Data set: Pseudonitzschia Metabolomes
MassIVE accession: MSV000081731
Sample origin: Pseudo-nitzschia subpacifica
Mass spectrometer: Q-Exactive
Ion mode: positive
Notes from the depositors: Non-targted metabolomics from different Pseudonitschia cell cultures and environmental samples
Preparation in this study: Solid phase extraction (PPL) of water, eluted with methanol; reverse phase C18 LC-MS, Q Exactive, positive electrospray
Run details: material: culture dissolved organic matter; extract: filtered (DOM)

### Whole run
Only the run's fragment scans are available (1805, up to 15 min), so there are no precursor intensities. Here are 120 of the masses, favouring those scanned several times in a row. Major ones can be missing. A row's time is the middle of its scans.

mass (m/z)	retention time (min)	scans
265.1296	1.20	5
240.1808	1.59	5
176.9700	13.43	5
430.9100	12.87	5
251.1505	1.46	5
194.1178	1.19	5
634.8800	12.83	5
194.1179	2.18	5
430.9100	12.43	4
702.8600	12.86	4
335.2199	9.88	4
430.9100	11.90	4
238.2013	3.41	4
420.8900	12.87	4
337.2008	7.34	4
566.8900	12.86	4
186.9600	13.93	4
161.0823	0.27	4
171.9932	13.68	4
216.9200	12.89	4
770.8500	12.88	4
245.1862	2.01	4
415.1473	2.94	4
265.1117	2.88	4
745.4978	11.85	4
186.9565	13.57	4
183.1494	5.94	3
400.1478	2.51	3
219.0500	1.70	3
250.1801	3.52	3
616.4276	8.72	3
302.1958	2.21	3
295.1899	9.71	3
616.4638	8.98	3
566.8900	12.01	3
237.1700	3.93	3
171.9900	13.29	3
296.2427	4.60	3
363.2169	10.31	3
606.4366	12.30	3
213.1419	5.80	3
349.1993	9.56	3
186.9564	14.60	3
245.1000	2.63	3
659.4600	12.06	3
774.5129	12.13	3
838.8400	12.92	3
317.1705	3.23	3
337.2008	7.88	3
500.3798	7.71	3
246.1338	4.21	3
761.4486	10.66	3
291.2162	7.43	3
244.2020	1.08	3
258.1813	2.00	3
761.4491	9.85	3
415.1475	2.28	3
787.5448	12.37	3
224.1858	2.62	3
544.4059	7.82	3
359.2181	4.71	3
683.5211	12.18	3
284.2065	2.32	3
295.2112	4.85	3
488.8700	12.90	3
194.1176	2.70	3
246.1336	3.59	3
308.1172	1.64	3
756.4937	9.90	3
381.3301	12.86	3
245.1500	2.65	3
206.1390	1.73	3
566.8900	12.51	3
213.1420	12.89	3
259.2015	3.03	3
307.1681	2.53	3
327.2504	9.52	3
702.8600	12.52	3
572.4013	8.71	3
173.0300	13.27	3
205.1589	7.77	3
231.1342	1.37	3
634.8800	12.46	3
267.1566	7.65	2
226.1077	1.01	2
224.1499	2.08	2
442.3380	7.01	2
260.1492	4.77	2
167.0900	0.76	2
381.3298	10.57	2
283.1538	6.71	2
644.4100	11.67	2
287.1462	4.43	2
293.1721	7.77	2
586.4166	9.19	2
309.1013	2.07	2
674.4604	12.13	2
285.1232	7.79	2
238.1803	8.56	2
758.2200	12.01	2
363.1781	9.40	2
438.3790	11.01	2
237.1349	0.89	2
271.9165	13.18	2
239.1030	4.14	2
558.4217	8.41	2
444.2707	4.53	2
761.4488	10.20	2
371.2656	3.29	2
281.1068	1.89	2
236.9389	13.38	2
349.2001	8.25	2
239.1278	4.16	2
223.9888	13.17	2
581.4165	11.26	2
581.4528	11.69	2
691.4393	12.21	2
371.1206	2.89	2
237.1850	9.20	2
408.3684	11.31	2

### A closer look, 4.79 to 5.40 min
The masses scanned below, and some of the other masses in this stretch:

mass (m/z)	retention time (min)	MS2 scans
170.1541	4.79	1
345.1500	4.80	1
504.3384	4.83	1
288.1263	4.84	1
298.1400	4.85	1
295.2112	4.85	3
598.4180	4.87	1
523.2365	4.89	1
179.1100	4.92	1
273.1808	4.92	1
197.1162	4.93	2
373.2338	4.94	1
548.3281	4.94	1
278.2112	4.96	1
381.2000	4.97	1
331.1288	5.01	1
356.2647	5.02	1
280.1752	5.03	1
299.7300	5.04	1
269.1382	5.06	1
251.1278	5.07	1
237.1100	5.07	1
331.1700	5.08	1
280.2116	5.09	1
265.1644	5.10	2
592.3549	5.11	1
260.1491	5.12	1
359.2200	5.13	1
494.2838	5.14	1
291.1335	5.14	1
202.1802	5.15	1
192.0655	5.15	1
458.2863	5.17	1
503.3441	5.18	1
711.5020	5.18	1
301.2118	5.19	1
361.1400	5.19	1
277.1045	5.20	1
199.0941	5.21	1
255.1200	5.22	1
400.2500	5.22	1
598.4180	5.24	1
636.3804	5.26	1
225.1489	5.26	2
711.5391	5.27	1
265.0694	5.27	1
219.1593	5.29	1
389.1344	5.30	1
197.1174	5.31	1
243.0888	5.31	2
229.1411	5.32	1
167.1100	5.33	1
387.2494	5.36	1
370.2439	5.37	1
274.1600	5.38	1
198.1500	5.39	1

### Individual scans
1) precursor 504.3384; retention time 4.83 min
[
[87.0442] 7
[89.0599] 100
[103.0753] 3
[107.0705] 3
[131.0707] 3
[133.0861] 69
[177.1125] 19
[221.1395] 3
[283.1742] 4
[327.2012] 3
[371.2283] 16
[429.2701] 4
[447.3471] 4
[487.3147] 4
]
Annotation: [M+NH4]+ of C22H46O11; a weak lead is OCCOCCOCCOCCOCCCCOCCOCCOCCOCCOCCO or something close to it. Class: Organooxygen compounds.
Annotated peaks: 87.0442 = C4H7O2+ | 89.0599 = C4H9O2+ | 133.0861 = C6H13O3+ | 177.1125 = C8H17O4+ | 371.2283 = C16H35O9+ | 429.2701 = C19H41O10+ loss of C3H9NO

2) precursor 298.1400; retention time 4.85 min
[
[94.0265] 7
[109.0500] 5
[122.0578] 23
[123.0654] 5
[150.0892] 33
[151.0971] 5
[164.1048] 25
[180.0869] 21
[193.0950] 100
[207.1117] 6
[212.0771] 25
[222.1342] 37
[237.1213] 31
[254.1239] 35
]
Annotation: Small ions: 123.0654 C4H11O4+, 109.0500 C3H9O4+.

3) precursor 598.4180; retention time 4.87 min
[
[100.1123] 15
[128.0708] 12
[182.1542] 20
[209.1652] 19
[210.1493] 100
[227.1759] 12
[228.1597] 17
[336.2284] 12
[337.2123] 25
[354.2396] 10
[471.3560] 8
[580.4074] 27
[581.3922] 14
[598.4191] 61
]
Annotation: Ion C30H56N5O7+, likely [M+H]+ of C30H55N5O7; structure open.
Annotated peaks: 100.1123 = C6H14N+ | 128.0708 = C6H10NO2+ | 182.1542 = C11H20NO+ | 209.1652 = C12H21N2O+ | 210.1493 = C12H20NO2+ | 227.1759 = C12H23N2O2+ | 228.1597 = C12H22NO3+ | 336.2284 = C18H30N3O3+ | 337.2123 = C18H29N2O4+ | 354.2396 = C18H32N3O4+ | 580.4074 = C30H54N5O6+ loss of H2O | 581.3922 = C30H53N4O7+ loss of NH3 | 598.4191 = C30H56N5O7+ precursor

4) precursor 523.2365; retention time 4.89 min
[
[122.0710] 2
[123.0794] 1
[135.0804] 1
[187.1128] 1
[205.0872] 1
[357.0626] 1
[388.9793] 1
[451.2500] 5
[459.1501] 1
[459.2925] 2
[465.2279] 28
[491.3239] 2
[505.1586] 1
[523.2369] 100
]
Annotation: Composition C21H40NaO13+; not identified further. Another ion of the same compound would help confirm this.

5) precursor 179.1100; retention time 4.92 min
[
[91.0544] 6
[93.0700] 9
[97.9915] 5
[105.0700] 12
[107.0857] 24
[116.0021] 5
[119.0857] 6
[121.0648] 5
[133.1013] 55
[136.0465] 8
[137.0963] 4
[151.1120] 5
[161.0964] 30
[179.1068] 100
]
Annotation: Unassigned.

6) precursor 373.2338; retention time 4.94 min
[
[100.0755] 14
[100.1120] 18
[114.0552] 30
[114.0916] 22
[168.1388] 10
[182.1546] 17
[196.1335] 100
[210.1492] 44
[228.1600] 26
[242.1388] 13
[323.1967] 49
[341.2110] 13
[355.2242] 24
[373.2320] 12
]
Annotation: [M+H]+ of C18H32N2O6; a weak lead is O=C(O)CCCCCNC(=O)CCCCC(=O)NCCCCCC(=O)O or something close to it.
Annotated peaks: 100.0755 = C5H10NO+ | 100.1120 = C6H14N+ | 114.0552 = C5H8NO2+ | 114.0916 = C6H12NO+ | 168.1388 = C10H18NO+ | 182.1546 = C11H20NO+ | 196.1335 = C11H18NO2+ | 210.1492 = C12H20NO2+ | 228.1600 = C12H22NO3+ | 242.1388 = C12H20NO4+ | 323.1967 = C17H27N2O4+ | 355.2242 = C18H31N2O5+ loss of H2O | 373.2320 = C18H33N2O6+ precursor

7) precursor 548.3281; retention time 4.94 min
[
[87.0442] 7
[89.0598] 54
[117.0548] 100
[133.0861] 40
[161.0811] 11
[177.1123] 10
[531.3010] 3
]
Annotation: [M+NH4]+ of C23H46O13, probably COC(=O)COCCOCCOCCOCCOCCOCCOCCOCCOCCOCCO.
Chance of each structure for C23H46O13 [M+NH4]+: COC(=O)COCCOCCOCCOCCOCCOCCOCCOCCOCCOCCO, p=0.73 | O=C(O)CCOCCOCCOCCOCCOCCOCCOCCOCCOCCOCCO, p=0.04 | not listed, p=0.23
Annotated peaks: 87.0442 = C4H7O2+ | 89.0598 = C4H9O2+ | 117.0548 = C5H9O3+ | 133.0861 = C6H13O3+ | 161.0811 = C7H13O4+ | 177.1123 = C8H17O4+

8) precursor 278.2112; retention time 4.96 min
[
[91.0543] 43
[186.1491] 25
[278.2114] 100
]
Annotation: Ion C17H28NO2+, likely [M]+ of C17H28NO2; structure open.
Chance of each structure: C[N+](C)(CCCCCCCC(=O)O)Cc1ccccc1 as [M]+ (in silico), p=0.18 | 10-(benzylamino)decanoic acid, O=C(O)CCCCCCCCCNCc1ccccc1 as [M+H]+, p=0.04 | not listed, p=0.78
Annotated peaks: 91.0543 = C7H7+ | 186.1491 = C10H20NO2+ loss of C7H8 | 278.2114 = C17H28NO2+ precursor

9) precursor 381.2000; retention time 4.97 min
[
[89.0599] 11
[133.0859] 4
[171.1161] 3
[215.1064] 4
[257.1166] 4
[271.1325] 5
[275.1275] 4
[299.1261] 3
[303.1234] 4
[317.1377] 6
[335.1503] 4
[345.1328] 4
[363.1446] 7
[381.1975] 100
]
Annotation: Small ions: 133.0859 C6H13O3+, 89.0599 C4H9O2+. Often a marker: 133.0859 (polyethylene glycol unit), 89.0599 (polyethylene glycol unit); isomers are possible.

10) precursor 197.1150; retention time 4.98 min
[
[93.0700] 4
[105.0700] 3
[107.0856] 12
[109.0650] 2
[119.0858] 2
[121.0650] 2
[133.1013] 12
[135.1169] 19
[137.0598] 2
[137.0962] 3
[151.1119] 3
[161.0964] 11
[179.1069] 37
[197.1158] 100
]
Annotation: Composition C9H18NaO3+; not identified further. Another ion of the same compound would help confirm this.

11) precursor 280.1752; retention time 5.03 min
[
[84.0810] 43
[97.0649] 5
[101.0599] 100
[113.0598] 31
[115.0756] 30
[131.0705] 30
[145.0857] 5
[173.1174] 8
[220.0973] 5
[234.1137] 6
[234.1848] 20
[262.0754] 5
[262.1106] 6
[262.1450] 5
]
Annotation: Formula candidates: C12H26NO6+ 0.55. If C12H26NO6+: fragments: 173.1174 C9H17O3+, 145.0857 C7H13O3+, 131.0705 C6H11O3+, 115.0756 C6H11O2+, 113.0598 C6H9O2+, 101.0599 C5H9O2+, 97.0649 C6H9O+.

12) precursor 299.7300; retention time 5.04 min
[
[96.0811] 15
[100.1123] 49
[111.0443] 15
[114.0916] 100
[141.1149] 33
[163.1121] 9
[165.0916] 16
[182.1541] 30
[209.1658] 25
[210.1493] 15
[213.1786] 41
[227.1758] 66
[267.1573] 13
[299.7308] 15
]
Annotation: Small ions: 96.0811 C6H10N+.

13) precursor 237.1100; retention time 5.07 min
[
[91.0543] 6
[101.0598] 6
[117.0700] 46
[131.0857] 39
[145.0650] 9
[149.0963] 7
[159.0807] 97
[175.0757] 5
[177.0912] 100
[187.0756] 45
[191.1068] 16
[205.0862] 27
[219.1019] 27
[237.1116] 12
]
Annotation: Ion C11H18NaO4+, likely [M+Na]+ of C11H18O4; structure open. Another ion of the same compound would help confirm this.
Annotated peaks: 91.0543 = C7H7+ | 101.0598 = C5H9O2+ | 117.0700 = C9H9+ | 131.0857 = C10H11+ | 145.0650 = C10H9O+ | 149.0963 = C10H13O+ | 159.0807 = C11H11O+ | 177.0912 = C11H13O2+ | 237.1116 = C11H18NaO4+ precursor

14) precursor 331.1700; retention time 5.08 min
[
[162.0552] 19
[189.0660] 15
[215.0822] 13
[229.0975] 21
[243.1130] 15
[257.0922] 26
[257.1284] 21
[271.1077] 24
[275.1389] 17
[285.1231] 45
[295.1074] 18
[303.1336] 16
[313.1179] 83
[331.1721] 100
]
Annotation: Probably not a sample metabolite as such: calcium adduct ion, CaC17H27N2O2+.

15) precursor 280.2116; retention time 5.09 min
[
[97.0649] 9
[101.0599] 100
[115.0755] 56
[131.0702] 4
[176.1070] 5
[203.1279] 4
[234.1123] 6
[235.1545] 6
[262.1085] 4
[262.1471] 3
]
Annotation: Formula candidates: C13H30NO5+ 0.42.

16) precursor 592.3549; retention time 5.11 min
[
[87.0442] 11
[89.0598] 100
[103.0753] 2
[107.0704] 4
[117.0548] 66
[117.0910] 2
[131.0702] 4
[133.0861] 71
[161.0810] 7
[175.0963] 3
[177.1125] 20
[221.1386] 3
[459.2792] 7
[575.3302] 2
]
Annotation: [M+NH4]+ of C25H50O14, probably COC(=O)COCCOCCOCCOCCOCCOCCOCCOCCOCCOCCOCCO. Class: Carboxylic acids and derivatives.
Chance of each structure for C25H50O14 [M+NH4]+: COC(=O)COCCOCCOCCOCCOCCOCCOCCOCCOCCOCCOCCO, p=0.73 | not listed, p=0.27
Annotated peaks: 87.0442 = C4H7O2+ | 89.0598 = C4H9O2+ | 117.0548 = C5H9O3+ | 133.0861 = C6H13O3+ | 161.0810 = C7H13O4+ | 177.1125 = C8H17O4+ | 459.2792 = C20H43O11+

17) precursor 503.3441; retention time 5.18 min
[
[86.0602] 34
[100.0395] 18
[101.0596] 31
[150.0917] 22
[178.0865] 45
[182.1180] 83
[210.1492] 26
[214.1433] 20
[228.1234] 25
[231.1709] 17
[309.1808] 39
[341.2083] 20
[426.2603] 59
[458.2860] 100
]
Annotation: Formula candidates: C24H47N4O7+ 0.19. Mass differences fit C2H7N to 458.2860. Small ions: 150.0917 C9H12NO+, 101.0596 C5H9O2+, 100.0395 C4H6NO2+, 86.0602 C4H8NO+.

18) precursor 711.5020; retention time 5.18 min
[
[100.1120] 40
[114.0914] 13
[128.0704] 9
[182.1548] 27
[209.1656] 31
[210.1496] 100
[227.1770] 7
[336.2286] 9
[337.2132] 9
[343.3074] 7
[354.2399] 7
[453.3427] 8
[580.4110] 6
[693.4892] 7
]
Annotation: Tentative composition C36H67N6O8+.
Annotated peaks: 100.1120 = C6H14N+ | 114.0914 = C6H12NO+ | 128.0704 = C6H10NO2+ | 182.1548 = C11H20NO+ | 209.1656 = C12H21N2O+ | 210.1496 = C12H20NO2+ | 336.2286 = C18H30N3O3+ | 343.3074 = C18H39N4O2+ | 354.2399 = C18H32N3O4+ | 580.4110 = C35H54N3O4+

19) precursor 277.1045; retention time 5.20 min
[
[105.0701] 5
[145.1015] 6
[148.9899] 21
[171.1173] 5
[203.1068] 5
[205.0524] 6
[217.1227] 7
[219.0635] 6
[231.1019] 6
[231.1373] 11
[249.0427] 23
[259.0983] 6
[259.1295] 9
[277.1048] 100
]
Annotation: Composition C13H18NaO5+; not identified further. Another ion of the same compound would help confirm this.

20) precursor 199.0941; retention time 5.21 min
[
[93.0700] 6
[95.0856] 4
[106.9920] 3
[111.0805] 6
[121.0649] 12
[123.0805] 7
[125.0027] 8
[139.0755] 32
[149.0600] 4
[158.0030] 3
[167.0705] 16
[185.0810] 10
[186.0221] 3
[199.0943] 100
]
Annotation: Ion C8H16NaO4+, likely [M+Na]+ of C8H16O4; structure open. Another ion of the same compound would help confirm this.
Annotated peaks: 93.0700 = C7H9+ | 95.0856 = C7H11+ | 111.0805 = C7H11O+ | 121.0649 = C8H9O+ | 123.0805 = C8H11O+ | 139.0755 = C8H11O2+ | 199.0943 = C8H16NaO4+ precursor

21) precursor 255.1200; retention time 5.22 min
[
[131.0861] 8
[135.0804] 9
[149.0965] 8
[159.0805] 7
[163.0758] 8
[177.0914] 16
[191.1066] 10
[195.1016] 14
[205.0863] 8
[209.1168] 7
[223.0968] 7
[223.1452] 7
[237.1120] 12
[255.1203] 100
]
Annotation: Ion C11H20NaO5+, likely [M+Na]+ of C11H20O5; structure open. This scan alone may not settle the call.
Annotated peaks: 131.0861 = C10H11+ | 135.0804 = C9H11O+ | 149.0965 = C10H13O+ | 159.0805 = C11H11O+ | 163.0758 = C10H11O2+ | 177.0914 = C11H13O2+ | 195.1016 = C11H15O3+ | 255.1203 = C11H20NaO5+ precursor

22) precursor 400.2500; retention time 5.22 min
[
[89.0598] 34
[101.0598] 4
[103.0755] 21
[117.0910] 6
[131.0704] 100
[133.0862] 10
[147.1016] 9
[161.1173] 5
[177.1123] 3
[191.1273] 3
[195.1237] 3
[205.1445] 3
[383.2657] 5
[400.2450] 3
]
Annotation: Formula candidates: C24H34NO4+ 0.19. Small ions: 161.1173 C8H17O3+, 147.1016 C7H15O3+, 133.0862 C6H13O3+, 131.0704 C6H11O3+, 117.0910 C6H13O2+, 103.0755 C5H11O2+, 89.0598 C4H9O2+. Often a marker: 89.0598 (polyethylene glycol unit); isomers are possible.

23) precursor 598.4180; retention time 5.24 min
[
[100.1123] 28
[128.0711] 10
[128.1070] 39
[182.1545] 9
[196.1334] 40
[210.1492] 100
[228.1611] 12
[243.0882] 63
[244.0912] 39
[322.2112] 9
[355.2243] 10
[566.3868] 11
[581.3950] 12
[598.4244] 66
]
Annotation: Small ions: 128.1070 C7H14NO+, 128.0711 C6H10NO2+, 100.1123 C6H14N+.

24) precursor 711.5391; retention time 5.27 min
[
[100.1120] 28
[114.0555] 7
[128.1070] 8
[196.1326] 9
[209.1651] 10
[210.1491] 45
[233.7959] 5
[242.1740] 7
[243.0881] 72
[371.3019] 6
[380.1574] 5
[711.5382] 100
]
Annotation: Tentative composition C37H71N6O7+. This scan alone may not settle the call.
Annotated peaks: 100.1120 = C6H14N+ | 114.0555 = C5H8NO2+ | 128.1070 = C7H14NO+ | 196.1326 = C11H18NO2+ | 209.1651 = C12H21N2O+ | 210.1491 = C12H20NO2+ | 243.0881 = C12H11N4O2+ | 371.3019 = C19H39N4O3+ | 380.1574 = C16H22N5O6+ | 711.5382 = C37H71N6O7+ precursor

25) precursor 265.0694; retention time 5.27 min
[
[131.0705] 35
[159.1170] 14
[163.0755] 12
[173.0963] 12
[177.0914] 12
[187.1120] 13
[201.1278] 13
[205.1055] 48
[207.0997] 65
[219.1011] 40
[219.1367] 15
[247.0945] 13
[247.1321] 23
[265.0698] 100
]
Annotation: Composition C12H10N4NaO2+; not identified further. Another ion of the same compound would help confirm this.

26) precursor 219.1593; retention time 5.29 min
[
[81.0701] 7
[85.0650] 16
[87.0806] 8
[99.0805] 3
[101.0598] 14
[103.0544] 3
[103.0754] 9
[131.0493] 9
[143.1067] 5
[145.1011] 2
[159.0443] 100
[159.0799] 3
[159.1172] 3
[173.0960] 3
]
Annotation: Tentative composition C11H23O4+. Some main peaks are unassigned, so the spectrum may be mixed.

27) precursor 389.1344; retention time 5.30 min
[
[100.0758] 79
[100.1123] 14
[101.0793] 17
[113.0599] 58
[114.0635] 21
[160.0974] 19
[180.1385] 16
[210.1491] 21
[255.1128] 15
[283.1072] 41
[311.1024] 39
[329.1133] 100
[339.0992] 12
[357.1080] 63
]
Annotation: Tentative composition C19H21N2O7+.
Chance of each structure for C19H20N2O7 [M+H]+: COC(=O)Cc1c(C)c2ccc(OCC(=O)N3CCNC3=O)c(C)c2oc1=O, p=0.19 | not listed, p=0.81
Annotated peaks: 100.0758 = C5H10NO+ | 100.1123 = C6H14N+ | 113.0599 = C6H9O2+ | 160.0974 = C7H14NO3+ | 255.1128 = C15H15N2O2+ | 283.1072 = C16H15N2O3+ | 311.1024 = C17H15N2O4+ loss of C2H6O3 | 329.1133 = C17H17N2O5+ loss of C2H4O2 | 339.0992 = C18H15N2O5+ | 357.1080 = C18H17N2O6+ loss of CH4O

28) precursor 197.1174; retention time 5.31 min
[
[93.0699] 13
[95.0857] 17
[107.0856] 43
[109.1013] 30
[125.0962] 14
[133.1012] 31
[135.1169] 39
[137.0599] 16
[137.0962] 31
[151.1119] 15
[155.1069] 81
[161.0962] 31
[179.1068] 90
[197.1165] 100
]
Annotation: Tentatively Loliolide, CC1(C)CC(O)CC2(C)OC(=O)C=C12 (C11H16O3, [M+H]+).
Chance of each structure for C11H16O3 [M+H]+: Loliolide, CC1(C)CC(O)CC2(C)OC(=O)C=C12, p=0.54 | 2-acetyl-4,4,6-trimethylcyclohexane-1,3-dione, CC(=O)C1C(=O)C(C)CC(C)(C)C1=O, p=0.03 | not listed, p=0.43
Annotated peaks: 93.0699 = C7H9+ | 95.0857 = C7H11+ | 107.0856 = C8H11+ loss of C3H6O3 | 109.1013 = C8H13+ loss of C3H4O3 | 125.0962 = C8H13O+ loss of C3H4O2 | 133.1012 = C10H13+ loss of CH2O2 + H2O | 135.1169 = C10H15+ loss of CH2O3 | 137.0599 = C8H9O2+ loss of C3H8O | 137.0962 = C9H13O+ loss of C2H4O2 | 151.1119 = C10H15O+ loss of CH2O2 | 155.1069 = C9H15O2+ loss of C2H2O | 161.0962 = C11H13O+ loss of 2 H2O | 179.1068 = C11H15O2+ loss of H2O | 197.1165 = C11H17O3+ precursor

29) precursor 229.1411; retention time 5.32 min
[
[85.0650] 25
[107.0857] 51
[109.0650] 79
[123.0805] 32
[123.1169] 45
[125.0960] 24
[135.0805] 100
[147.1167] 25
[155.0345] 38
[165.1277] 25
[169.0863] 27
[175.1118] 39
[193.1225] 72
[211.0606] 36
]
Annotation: Small ions: 169.0863 C9H13O3+.

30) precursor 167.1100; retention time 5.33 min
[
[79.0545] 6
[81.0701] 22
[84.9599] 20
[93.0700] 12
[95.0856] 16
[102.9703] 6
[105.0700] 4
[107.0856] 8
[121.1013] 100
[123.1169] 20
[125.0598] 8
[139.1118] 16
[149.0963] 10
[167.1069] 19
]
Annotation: Not annotated.

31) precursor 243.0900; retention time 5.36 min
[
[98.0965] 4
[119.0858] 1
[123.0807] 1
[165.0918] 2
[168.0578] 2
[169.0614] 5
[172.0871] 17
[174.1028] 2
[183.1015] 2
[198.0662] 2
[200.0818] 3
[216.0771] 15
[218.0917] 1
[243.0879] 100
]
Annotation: Mass differences fit C2H5NO2 to 168.0578. Small ions: 165.0918 C10H13O2+, 123.0807 C8H11O+, 119.0858 C9H11+, 98.0965 C6H12N+.

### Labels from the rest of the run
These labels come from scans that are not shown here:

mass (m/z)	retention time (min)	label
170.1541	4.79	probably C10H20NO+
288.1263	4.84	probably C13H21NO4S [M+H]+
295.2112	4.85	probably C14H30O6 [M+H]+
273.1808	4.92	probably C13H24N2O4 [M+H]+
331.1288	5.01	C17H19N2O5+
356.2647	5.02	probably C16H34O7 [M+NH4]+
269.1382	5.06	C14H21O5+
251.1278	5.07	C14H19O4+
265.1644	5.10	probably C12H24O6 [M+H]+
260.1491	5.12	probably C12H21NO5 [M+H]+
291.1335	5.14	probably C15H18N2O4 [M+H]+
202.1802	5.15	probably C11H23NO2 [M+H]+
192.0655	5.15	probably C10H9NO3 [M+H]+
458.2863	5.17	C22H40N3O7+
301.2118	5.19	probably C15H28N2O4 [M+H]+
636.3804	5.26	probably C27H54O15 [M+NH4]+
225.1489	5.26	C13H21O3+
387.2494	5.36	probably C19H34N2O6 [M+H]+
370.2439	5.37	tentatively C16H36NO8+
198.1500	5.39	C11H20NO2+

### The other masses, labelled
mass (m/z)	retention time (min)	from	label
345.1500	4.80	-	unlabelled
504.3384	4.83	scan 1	tentatively OCCOCCOCCOCCOCCCCOCCOCCOCCOCCOCCO or an isomer, C22H46O11 [M+NH4]+, usually a lab contaminant
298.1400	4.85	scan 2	unlabelled
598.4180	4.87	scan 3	probably C30H55N5O7 [M+H]+
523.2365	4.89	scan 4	probably C21H40NaO13+
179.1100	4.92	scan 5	unlabelled
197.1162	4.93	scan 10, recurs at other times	probably C9H18NaO3+ (perhaps background, or a peak's tail)
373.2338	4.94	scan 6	tentatively O=C(O)CCCCCNC(=O)CCCCC(=O)NCCCCCC(=O)O or an isomer, C18H32N2O6 [M+H]+, usually a lab contaminant
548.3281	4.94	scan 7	likely COC(=O)COCCOCCOCCOCCOCCOCCOCCOCCOCCOCCO, C23H46O13 [M+NH4]+, usually a lab contaminant
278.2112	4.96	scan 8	probably C17H28NO2 [M]+
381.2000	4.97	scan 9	unlabelled
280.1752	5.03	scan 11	unlabelled
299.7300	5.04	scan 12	unlabelled
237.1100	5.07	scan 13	probably C11H18O4 [M+Na]+
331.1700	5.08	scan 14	probably a calcium adduct ion
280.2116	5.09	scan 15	unlabelled
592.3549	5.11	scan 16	likely COC(=O)COCCOCCOCCOCCOCCOCCOCCOCCOCCOCCOCCO, C25H50O14 [M+NH4]+, usually a lab contaminant
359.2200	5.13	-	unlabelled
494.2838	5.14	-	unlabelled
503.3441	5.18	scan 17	unlabelled
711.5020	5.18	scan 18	tentatively C36H67N6O8+
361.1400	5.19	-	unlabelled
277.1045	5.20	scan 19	probably C13H18NaO5+
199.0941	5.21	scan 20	probably C8H16O4 [M+Na]+
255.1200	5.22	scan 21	probably C11H20O5 [M+Na]+
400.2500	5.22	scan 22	unlabelled
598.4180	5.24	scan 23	unlabelled
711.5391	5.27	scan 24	tentatively C37H71N6O7+
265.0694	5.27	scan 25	probably C12H10N4NaO2+
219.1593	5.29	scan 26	tentatively C11H23O4+ (the spectrum may be mixed)
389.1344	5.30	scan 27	tentatively C19H21N2O7+
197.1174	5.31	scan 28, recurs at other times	tentatively Loliolide, C11H16O3 [M+H]+ (perhaps background, or a peak's tail)
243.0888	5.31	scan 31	unlabelled
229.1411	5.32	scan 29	unlabelled
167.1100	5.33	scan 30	unlabelled
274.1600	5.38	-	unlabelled